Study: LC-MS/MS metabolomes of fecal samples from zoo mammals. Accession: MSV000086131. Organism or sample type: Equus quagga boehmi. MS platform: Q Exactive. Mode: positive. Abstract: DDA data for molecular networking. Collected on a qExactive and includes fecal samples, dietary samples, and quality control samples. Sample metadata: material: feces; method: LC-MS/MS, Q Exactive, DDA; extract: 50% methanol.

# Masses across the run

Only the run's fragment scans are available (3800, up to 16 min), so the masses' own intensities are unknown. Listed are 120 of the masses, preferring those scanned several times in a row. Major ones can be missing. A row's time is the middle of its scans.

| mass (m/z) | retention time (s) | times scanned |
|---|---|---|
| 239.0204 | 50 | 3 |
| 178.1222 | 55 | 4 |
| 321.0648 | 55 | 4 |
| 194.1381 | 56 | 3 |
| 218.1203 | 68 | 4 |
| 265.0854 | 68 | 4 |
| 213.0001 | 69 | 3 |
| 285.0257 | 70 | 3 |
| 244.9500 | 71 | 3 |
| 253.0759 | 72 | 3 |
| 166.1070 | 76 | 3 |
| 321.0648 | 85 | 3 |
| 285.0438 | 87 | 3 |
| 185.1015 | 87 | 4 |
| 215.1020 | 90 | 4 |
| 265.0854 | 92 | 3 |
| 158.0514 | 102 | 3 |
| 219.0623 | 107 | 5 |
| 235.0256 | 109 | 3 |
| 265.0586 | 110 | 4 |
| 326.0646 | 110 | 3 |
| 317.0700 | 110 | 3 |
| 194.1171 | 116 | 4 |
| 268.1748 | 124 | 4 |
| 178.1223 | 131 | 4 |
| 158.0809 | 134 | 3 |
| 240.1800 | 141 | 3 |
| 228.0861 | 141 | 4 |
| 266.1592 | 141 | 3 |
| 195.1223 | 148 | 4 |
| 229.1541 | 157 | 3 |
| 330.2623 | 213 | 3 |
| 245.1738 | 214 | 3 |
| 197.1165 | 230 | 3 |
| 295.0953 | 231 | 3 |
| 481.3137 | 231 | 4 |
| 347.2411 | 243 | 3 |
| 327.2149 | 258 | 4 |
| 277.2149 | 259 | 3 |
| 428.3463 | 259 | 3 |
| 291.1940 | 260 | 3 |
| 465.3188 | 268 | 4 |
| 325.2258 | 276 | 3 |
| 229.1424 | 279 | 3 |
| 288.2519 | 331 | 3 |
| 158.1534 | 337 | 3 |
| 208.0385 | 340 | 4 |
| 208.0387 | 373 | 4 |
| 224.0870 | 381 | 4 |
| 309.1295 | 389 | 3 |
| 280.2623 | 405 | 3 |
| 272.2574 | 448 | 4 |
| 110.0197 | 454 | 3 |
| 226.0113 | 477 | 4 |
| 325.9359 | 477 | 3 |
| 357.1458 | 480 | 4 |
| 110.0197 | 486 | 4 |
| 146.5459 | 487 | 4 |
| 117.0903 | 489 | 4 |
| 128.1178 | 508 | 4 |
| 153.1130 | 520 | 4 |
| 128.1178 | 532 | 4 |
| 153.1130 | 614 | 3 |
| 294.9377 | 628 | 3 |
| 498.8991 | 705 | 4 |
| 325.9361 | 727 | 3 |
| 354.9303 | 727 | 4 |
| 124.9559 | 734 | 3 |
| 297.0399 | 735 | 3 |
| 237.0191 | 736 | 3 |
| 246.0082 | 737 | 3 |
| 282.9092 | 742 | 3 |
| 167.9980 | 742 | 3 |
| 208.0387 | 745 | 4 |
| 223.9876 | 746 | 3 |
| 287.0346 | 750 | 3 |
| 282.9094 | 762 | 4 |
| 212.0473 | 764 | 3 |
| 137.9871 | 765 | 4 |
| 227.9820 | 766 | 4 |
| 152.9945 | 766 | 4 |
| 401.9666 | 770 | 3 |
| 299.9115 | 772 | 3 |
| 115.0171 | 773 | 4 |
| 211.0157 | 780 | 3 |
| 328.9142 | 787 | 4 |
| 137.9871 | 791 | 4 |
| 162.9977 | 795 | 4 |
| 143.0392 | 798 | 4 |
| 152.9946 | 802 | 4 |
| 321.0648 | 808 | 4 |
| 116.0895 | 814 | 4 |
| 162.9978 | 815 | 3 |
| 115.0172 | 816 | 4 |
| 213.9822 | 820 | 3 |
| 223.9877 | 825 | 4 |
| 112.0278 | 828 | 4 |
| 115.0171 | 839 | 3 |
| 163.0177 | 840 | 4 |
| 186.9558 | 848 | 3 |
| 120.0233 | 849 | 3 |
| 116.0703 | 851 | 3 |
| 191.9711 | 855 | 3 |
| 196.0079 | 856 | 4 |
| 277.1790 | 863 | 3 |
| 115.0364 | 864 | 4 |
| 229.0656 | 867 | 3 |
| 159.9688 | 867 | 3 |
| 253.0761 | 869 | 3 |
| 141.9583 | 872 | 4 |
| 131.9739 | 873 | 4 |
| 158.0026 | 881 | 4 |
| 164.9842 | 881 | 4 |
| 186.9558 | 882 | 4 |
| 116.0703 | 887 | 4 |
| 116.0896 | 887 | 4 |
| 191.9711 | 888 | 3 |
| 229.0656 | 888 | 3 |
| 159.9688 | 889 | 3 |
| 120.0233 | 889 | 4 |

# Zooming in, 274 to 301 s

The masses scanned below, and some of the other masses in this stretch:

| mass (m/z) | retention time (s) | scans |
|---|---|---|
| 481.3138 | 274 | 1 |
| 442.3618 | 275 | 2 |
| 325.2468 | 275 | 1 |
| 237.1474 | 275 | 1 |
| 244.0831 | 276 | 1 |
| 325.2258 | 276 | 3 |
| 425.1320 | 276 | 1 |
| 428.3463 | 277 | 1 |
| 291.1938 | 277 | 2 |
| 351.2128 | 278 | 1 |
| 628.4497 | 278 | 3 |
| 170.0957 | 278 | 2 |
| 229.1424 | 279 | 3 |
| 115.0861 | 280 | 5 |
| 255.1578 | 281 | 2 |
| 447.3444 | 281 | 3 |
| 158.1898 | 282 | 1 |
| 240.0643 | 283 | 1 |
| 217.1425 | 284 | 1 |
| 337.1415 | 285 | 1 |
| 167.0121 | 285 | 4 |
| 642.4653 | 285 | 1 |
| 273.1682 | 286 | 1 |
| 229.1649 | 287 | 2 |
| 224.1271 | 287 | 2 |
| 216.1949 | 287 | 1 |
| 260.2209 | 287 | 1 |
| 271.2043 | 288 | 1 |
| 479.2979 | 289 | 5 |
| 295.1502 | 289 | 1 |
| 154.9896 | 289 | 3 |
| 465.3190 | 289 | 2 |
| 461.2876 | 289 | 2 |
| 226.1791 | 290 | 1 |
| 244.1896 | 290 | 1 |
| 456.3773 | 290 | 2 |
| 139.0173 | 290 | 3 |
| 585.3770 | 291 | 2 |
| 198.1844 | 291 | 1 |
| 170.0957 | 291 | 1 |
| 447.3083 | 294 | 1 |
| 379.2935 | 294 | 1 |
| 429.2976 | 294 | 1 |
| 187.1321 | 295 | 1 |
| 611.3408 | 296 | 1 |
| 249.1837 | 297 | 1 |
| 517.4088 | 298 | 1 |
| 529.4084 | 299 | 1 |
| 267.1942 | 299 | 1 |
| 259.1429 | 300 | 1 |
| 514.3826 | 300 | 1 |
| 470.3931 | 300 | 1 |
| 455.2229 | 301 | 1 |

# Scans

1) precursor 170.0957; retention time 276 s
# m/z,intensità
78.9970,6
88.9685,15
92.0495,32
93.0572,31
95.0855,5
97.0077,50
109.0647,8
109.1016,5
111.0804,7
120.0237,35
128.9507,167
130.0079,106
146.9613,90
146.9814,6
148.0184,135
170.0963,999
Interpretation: Ion formula probably C12H12N+.

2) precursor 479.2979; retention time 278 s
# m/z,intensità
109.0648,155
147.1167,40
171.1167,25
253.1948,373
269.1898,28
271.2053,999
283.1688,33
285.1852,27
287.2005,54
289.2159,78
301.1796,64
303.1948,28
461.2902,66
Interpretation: Composition C27H43O7+; not identified further. Confidence 0.97. Likely class: Steroids and steroid derivatives.
Assigned peaks:
  m/z 109.0648 C7H9O+
  m/z 253.1948 C19H25+
  m/z 271.2053 C19H27O+
  m/z 287.2005 C19H27O2+
  m/z 289.2159 C19H29O2+
  m/z 301.1796 C19H25O3+
  m/z 461.2902 C27H41O6+ (loss of H2O)

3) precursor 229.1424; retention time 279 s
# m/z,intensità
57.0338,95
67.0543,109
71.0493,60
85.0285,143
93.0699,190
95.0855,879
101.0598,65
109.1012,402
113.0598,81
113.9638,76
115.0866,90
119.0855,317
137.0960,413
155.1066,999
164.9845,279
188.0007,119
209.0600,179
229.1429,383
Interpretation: Likely formula C12H20O4 ([M+H]+, ion C12H21O4+). Confidence 0.94.
Assigned peaks:
  m/z 57.0338 C3H5O+
  m/z 67.0543 C5H7+
  m/z 71.0493 C4H7O+
  m/z 85.0285 C4H5O2+
  m/z 93.0699 C7H9+
  m/z 95.0855 C7H11+
  m/z 101.0598 C5H9O2+
  m/z 109.1012 C8H13+
  m/z 113.0598 C6H9O2+
  m/z 119.0855 C9H11+
  m/z 137.0960 C9H13O+ (loss of C3H8O3)
  m/z 155.1066 C9H15O2+ (loss of C3H6O2)
  m/z 229.1429 C12H21O4+ precursor

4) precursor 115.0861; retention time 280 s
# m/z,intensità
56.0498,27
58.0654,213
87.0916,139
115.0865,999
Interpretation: [M+H]+ of C5H10N2O; best candidate, uncertain: 1,3-Dimethyl-2-imidazolidinone, CN1CCN(C)C1=O. Confidence 0.68.
Assigned peaks:
  m/z 56.0498 C3H6N+ (loss of C2H5NO)
  m/z 58.0654 C3H8N+ (loss of C2H3NO)
  m/z 87.0916 C4H11N2+ (loss of CO)
  m/z 115.0865 C5H11N2O+ precursor
Possible structures for C5H10N2O [M+H]+ (probability):
  1,3-Dimethyl-2-imidazolidinone, CN1CCN(C)C1=O, p=0.68
  1-methylpiperazin-2-one, CN1CCNCC1=O, p=0.07
  none of these, p=0.25

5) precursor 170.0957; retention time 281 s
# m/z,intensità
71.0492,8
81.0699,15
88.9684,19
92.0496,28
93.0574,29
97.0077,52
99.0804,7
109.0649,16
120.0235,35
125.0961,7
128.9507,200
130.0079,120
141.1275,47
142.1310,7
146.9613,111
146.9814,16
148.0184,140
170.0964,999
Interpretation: Ion formula probably C12H12N+.

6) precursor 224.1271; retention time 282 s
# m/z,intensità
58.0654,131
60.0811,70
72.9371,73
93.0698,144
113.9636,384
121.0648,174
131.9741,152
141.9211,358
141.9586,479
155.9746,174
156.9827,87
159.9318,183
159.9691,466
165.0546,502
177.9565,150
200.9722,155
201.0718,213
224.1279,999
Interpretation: Ion formula probably C12H18NO3+. This spectrum alone may not be enough to confirm it. Some main peaks are unassigned, so the spectrum may be mixed.

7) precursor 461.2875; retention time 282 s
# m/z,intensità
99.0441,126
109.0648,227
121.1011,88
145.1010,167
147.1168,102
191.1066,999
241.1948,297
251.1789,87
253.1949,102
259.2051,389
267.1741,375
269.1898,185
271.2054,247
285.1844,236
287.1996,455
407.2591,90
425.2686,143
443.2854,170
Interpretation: Ion formula probably C27H41O6+. This scan alone may not settle the call. Confidence 0.74.
Assigned peaks:
  m/z 99.0441 C5H7O2+
  m/z 109.0648 C7H9O+
  m/z 121.1011 C9H13+
  m/z 145.1010 C11H13+
  m/z 147.1168 C11H15+
  m/z 191.1066 C12H15O2+
  m/z 241.1948 C18H25+
  m/z 251.1789 C19H23+
  m/z 253.1949 C19H25+
  m/z 259.2051 C18H27O+
  m/z 267.1741 C19H23O+
  m/z 269.1898 C19H25O+
  m/z 271.2054 C19H27O+
  m/z 285.1844 C19H25O2+
  m/z 287.1996 C19H27O2+
  m/z 407.2591 C27H35O3+ (loss of 3 H2O)
  m/z 425.2686 C27H37O4+ (loss of 2 H2O)

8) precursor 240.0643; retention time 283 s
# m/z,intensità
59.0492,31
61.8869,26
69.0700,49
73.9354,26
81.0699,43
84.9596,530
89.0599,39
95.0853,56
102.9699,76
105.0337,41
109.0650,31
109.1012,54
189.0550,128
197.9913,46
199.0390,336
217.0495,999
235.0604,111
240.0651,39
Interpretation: Reads as calcium adduct ion (CaC8H14N3O3+). Confidence 0.84.

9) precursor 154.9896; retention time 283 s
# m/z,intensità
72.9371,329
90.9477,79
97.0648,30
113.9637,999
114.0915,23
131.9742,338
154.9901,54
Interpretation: Reads as inorganic or metal-containing ion. Confidence 0.80.

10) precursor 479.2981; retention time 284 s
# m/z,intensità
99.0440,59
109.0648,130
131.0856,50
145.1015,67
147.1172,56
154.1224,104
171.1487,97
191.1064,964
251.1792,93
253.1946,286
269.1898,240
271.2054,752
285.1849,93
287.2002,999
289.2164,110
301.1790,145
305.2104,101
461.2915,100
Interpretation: Composition C27H43O7+; not identified further. Confidence 0.94.
Assigned peaks:
  m/z 99.0440 C5H7O2+
  m/z 109.0648 C7H9O+
  m/z 131.0856 C10H11+
  m/z 145.1015 C11H13+
  m/z 147.1172 C11H15+
  m/z 191.1064 C12H15O2+
  m/z 251.1792 C19H23+
  m/z 253.1946 C19H25+
  m/z 269.1898 C19H25O+
  m/z 271.2054 C19H27O+
  m/z 285.1849 C19H25O2+
  m/z 287.2002 C19H27O2+
  m/z 289.2164 C19H29O2+
  m/z 301.1790 C19H25O3+
  m/z 305.2104 C19H29O3+

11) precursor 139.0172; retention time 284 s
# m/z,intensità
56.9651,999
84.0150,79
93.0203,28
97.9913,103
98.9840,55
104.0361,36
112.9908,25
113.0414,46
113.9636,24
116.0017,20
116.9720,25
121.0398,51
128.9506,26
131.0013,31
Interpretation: Reads as calcium adduct ion (CaC4H7N2O+). Confidence 0.92.

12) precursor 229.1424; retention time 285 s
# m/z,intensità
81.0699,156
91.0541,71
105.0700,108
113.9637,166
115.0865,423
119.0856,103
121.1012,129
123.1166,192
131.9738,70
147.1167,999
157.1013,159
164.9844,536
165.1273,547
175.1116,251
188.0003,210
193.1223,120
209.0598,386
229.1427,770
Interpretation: Probably FA 12:2;O2, C12H20O4, as [M+H]+. Confidence 0.71.
Assigned peaks:
  m/z 81.0699 C6H9+
  m/z 91.0541 C7H7+
  m/z 105.0700 C8H9+
  m/z 119.0856 C9H11+
  m/z 121.1012 C9H13+
  m/z 123.1166 C9H15+
  m/z 147.1167 C11H15+
  m/z 157.1013 C12H13+
  m/z 165.1273 C11H17O+ (loss of CH2O2 + H2O)
  m/z 175.1116 C12H15O+ (loss of 3 H2O)
  m/z 193.1223 C12H17O2+ (loss of 2 H2O)
  m/z 229.1427 C12H21O4+ precursor

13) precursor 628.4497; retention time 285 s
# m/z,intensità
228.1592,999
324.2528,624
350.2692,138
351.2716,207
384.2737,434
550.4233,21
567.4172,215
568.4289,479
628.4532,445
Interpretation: Ion formula probably C33H62N3O8+. Confidence 0.57.
Assigned peaks:
  m/z 228.1592 C12H22NO3+
  m/z 324.2528 C19H34NO3+
  m/z 350.2692 C21H36NO3+
  m/z 384.2737 C21H38NO5+
  m/z 628.4532 C33H62N3O8+ precursor

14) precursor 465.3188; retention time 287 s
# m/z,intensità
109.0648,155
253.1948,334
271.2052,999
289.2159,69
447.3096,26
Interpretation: Composition C27H45O6+; not identified further. Confidence 0.99.
Assigned peaks:
  m/z 109.0648 C7H9O+
  m/z 253.1948 C19H25+
  m/z 271.2052 C19H27O+
  m/z 289.2159 C19H29O2+

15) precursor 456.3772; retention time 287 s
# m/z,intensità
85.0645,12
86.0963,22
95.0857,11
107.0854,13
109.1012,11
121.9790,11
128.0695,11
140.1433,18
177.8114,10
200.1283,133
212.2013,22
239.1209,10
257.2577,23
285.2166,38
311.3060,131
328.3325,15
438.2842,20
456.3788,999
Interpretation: Likely formula C25H49N3O4 ([M+H]+, ion C25H50N3O4+). This scan alone may not settle the call. Confidence 0.83.
Assigned peaks:
  m/z 85.0645 C5H9O+
  m/z 86.0963 C5H12N+
  m/z 95.0857 C7H11+
  m/z 107.0854 C8H11+
  m/z 109.1012 C8H13+
  m/z 140.1433 C9H18N+
  m/z 200.1283 C10H18NO3+
  m/z 212.2013 C13H26NO+
  m/z 257.2577 C15H33N2O+
  m/z 285.2166 C15H29N2O3+
  m/z 311.3060 C19H39N2O+
  m/z 328.3325 C19H42N3O+
  m/z 456.3788 C25H50N3O4+ precursor
Possible structures for C25H49N3O4 [M+H]+ (probability):
  CCCCCCCCCCC(=O)NCCCCNCCCCCNC(=O)CCCC(=O)O (in silico), p=0.15
  none of these, p=0.85

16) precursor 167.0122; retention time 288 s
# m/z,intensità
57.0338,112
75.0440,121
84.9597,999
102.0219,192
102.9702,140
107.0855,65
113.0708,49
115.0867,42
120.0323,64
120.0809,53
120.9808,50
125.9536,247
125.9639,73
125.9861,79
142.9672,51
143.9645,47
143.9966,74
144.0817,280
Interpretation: Reads as calcium adduct ion (CaC5H7N2O2+). Confidence 0.60.

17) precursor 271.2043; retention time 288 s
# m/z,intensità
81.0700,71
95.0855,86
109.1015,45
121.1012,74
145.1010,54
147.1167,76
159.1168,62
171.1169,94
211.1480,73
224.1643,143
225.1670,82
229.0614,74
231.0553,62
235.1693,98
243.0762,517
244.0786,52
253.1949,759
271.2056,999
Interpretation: Composition C19H27O+; not identified further. Confidence 0.99.
Assigned peaks:
  m/z 81.0700 C6H9+
  m/z 95.0855 C7H11+
  m/z 109.1015 C8H13+
  m/z 121.1012 C9H13+
  m/z 145.1010 C11H13+
  m/z 147.1167 C11H15+
  m/z 159.1168 C12H15+
  m/z 171.1169 C13H15+
  m/z 211.1480 C16H19+ (loss of C3H8O)
  m/z 253.1949 C19H25+ (loss of H2O)
  m/z 271.2056 C19H27O+ precursor

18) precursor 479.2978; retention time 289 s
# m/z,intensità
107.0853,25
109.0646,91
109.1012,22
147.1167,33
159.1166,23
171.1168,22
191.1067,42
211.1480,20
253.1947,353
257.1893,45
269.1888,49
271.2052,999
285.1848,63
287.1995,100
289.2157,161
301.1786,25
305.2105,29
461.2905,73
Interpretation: Composition C27H43O7+; not identified further. Confidence 0.97. Likely class: Steroids and steroid derivatives.
Assigned peaks:
  m/z 109.0646 C7H9O+
  m/z 191.1067 C12H15O2+
  m/z 253.1947 C19H25+
  m/z 257.1893 C18H25O+
  m/z 271.2052 C19H27O+
  m/z 285.1848 C19H25O2+
  m/z 287.1995 C19H27O2+
  m/z 289.2157 C19H29O2+
  m/z 461.2905 C27H41O6+ (loss of H2O)

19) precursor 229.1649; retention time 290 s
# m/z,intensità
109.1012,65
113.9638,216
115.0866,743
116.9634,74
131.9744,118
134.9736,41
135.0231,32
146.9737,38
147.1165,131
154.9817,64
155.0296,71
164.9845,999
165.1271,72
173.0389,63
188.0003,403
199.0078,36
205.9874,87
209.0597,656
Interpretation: Composition C10H21N4O2+; not identified further. This scan alone may not settle the call. Some main peaks are unassigned, so the spectrum may be mixed.

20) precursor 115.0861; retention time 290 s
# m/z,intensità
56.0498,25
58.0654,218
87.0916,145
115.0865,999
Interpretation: [M+H]+ of C5H10N2O; best candidate, uncertain: 1,3-Dimethyl-2-imidazolidinone, CN1CCN(C)C1=O. Confidence 0.68.
Assigned peaks:
  m/z 56.0498 C3H6N+ (loss of C2H5NO)
  m/z 58.0654 C3H8N+ (loss of C2H3NO)
  m/z 87.0916 C4H11N2+ (loss of CO)
  m/z 115.0865 C5H11N2O+ precursor
Possible structures for C5H10N2O [M+H]+ (probability):
  1,3-Dimethyl-2-imidazolidinone, CN1CCN(C)C1=O, p=0.68
  1-methylpiperazin-2-one, CN1CCNCC1=O, p=0.07
  none of these, p=0.25

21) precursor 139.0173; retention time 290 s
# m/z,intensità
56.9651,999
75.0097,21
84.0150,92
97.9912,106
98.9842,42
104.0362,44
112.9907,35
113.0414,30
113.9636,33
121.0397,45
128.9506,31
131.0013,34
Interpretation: Reads as calcium adduct ion (CaC4H7N2O+). Confidence 0.92.

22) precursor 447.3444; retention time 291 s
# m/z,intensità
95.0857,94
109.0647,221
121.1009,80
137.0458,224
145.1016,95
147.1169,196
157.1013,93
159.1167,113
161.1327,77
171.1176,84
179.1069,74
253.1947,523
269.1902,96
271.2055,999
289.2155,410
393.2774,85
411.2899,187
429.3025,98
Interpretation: Ion formula probably C28H47O4+. Confidence 0.58.
Assigned peaks:
  m/z 95.0857 C7H11+
  m/z 109.0647 C7H9O+
  m/z 121.1009 C9H13+
  m/z 145.1016 C11H13+
  m/z 147.1169 C11H15+
  m/z 157.1013 C12H13+
  m/z 159.1167 C12H15+
  m/z 161.1327 C12H17+
  m/z 171.1176 C13H15+
  m/z 179.1069 C11H15O2+
  m/z 271.2055 C19H27O+
  m/z 289.2155 C19H29O2+

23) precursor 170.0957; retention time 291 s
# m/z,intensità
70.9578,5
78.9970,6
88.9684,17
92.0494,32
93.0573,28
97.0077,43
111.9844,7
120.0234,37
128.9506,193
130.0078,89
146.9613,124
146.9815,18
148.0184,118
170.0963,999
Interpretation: Ion formula probably C12H12N+. May be an in-source fragment.

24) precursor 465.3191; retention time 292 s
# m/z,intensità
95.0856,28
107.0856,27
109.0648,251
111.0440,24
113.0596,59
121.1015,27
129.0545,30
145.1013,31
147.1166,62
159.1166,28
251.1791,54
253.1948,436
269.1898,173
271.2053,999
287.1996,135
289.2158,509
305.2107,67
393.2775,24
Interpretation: Composition C27H45O6+; not identified further. Confidence 0.99.
Assigned peaks:
  m/z 109.0648 C7H9O+
  m/z 113.0596 C6H9O2+
  m/z 147.1166 C11H15+
  m/z 251.1791 C19H23+
  m/z 253.1948 C19H25+
  m/z 271.2053 C19H27O+
  m/z 287.1996 C19H27O2+
  m/z 289.2158 C19H29O2+
  m/z 305.2107 C19H29O3+

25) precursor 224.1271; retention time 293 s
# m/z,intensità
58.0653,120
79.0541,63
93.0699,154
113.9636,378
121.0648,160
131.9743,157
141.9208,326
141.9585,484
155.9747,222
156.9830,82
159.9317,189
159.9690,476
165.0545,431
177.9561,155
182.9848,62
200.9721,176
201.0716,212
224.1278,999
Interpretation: Ion formula probably C12H18NO3+. This spectrum alone may not be enough to confirm it. Some main peaks are unassigned, so the spectrum may be mixed.

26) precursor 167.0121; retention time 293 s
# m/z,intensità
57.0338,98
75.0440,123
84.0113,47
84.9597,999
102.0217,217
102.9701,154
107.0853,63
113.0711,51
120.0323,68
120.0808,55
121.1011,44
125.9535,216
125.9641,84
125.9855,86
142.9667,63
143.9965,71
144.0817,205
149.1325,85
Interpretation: Reads as calcium adduct ion (CaC5H7N2O2+). Confidence 0.60.

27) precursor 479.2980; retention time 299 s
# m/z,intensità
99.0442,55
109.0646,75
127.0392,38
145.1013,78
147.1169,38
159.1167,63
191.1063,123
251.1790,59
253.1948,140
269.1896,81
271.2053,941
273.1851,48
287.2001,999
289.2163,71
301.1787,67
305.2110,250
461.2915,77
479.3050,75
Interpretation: Composition C27H43O7+; not identified further. Confidence 0.94.
Assigned peaks:
  m/z 99.0442 C5H7O2+
  m/z 109.0646 C7H9O+
  m/z 145.1013 C11H13+
  m/z 159.1167 C12H15+
  m/z 191.1063 C12H15O2+
  m/z 251.1790 C19H23+
  m/z 253.1948 C19H25+
  m/z 269.1896 C19H25O+
  m/z 271.2053 C19H27O+
  m/z 273.1851 C18H25O2+
  m/z 287.2001 C19H27O2+
  m/z 289.2163 C19H29O2+
  m/z 301.1787 C19H25O3+
  m/z 305.2110 C19H29O3+
  m/z 479.3050 C27H43O7+ precursor

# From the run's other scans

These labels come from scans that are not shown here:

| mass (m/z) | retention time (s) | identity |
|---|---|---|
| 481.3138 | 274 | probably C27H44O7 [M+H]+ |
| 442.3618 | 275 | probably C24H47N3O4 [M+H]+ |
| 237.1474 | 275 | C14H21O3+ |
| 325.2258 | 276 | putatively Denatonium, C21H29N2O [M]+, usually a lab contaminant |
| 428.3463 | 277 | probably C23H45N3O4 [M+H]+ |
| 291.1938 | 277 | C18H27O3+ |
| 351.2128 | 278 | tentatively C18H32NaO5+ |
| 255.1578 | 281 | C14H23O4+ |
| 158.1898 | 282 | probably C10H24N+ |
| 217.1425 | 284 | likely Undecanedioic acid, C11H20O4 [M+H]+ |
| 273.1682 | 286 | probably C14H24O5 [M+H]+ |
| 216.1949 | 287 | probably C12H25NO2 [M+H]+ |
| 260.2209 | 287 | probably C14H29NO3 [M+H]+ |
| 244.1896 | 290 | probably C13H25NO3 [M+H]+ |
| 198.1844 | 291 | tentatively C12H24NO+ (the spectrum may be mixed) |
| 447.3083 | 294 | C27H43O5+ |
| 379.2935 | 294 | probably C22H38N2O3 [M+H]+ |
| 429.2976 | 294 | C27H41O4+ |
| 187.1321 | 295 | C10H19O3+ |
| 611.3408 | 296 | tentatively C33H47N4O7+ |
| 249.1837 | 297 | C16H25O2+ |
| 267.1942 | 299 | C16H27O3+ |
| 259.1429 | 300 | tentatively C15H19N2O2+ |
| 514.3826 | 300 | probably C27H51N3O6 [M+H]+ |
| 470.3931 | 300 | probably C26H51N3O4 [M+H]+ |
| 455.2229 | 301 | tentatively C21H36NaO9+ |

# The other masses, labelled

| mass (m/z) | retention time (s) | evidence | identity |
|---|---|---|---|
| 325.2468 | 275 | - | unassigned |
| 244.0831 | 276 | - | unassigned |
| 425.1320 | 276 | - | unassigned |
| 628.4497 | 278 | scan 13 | tentatively C33H62N3O8+ |
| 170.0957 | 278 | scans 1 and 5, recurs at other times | tentatively C12H12N+ (perhaps background, or a peak's tail) |
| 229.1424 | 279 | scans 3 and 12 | likely FA 12:2;O2, C12H20O4 [M+H]+ |
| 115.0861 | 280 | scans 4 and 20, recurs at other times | tentatively 1,3-Dimethyl-2-imidazolidinone, C5H10N2O [M+H]+ (perhaps background, or a peak's tail) |
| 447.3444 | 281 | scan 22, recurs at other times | tentatively C28H47O4+ (perhaps background, or a peak's tail) |
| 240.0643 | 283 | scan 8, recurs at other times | probably a calcium adduct ion (perhaps background, or a peak's tail) |
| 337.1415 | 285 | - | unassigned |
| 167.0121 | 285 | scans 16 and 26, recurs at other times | probably a calcium adduct ion (perhaps background, or a peak's tail) |
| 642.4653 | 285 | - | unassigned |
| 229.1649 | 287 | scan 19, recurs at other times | probably C10H21N4O2+ (the spectrum may be mixed) (perhaps background, or a peak's tail) |
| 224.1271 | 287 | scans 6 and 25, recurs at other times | tentatively C12H18NO3+ (the spectrum may be mixed) (perhaps background, or a peak's tail) |
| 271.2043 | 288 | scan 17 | C19H27O+ |
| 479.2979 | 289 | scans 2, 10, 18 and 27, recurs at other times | C27H43O7+ (perhaps background, or a peak's tail) |
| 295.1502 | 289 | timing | probably [M+Na]+ of the molecule that gives 273.1682 (C14H24O5) |
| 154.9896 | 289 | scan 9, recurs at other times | probably an inorganic or metal-containing ion (perhaps background, or a peak's tail) |
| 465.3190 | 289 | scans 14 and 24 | C27H45O6+ |
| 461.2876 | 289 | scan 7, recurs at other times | tentatively C27H41O6+ (perhaps background, or a peak's tail) |
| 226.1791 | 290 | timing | probably [M+H-H2O]+ of the molecule that gives 244.1896 (C13H25NO3) |
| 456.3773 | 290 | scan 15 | probably C25H49N3O4 [M+H]+ |
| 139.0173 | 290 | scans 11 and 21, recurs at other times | probably a calcium adduct ion (perhaps background, or a peak's tail) |
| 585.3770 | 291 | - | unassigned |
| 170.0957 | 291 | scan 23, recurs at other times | tentatively C12H12N+ (perhaps background, or a peak's tail) |
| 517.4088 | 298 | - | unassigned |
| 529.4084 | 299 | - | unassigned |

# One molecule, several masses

- At 286 s, 2 masses probably come from one molecule, C14H24O5: 273.1682 [M+H]+ and 295.1502 [M+Na]+.
- At 290 s, 2 masses probably come from one molecule, C13H25NO3: 244.1896 [M+H]+ and 226.1791 [M+H-H2O]+.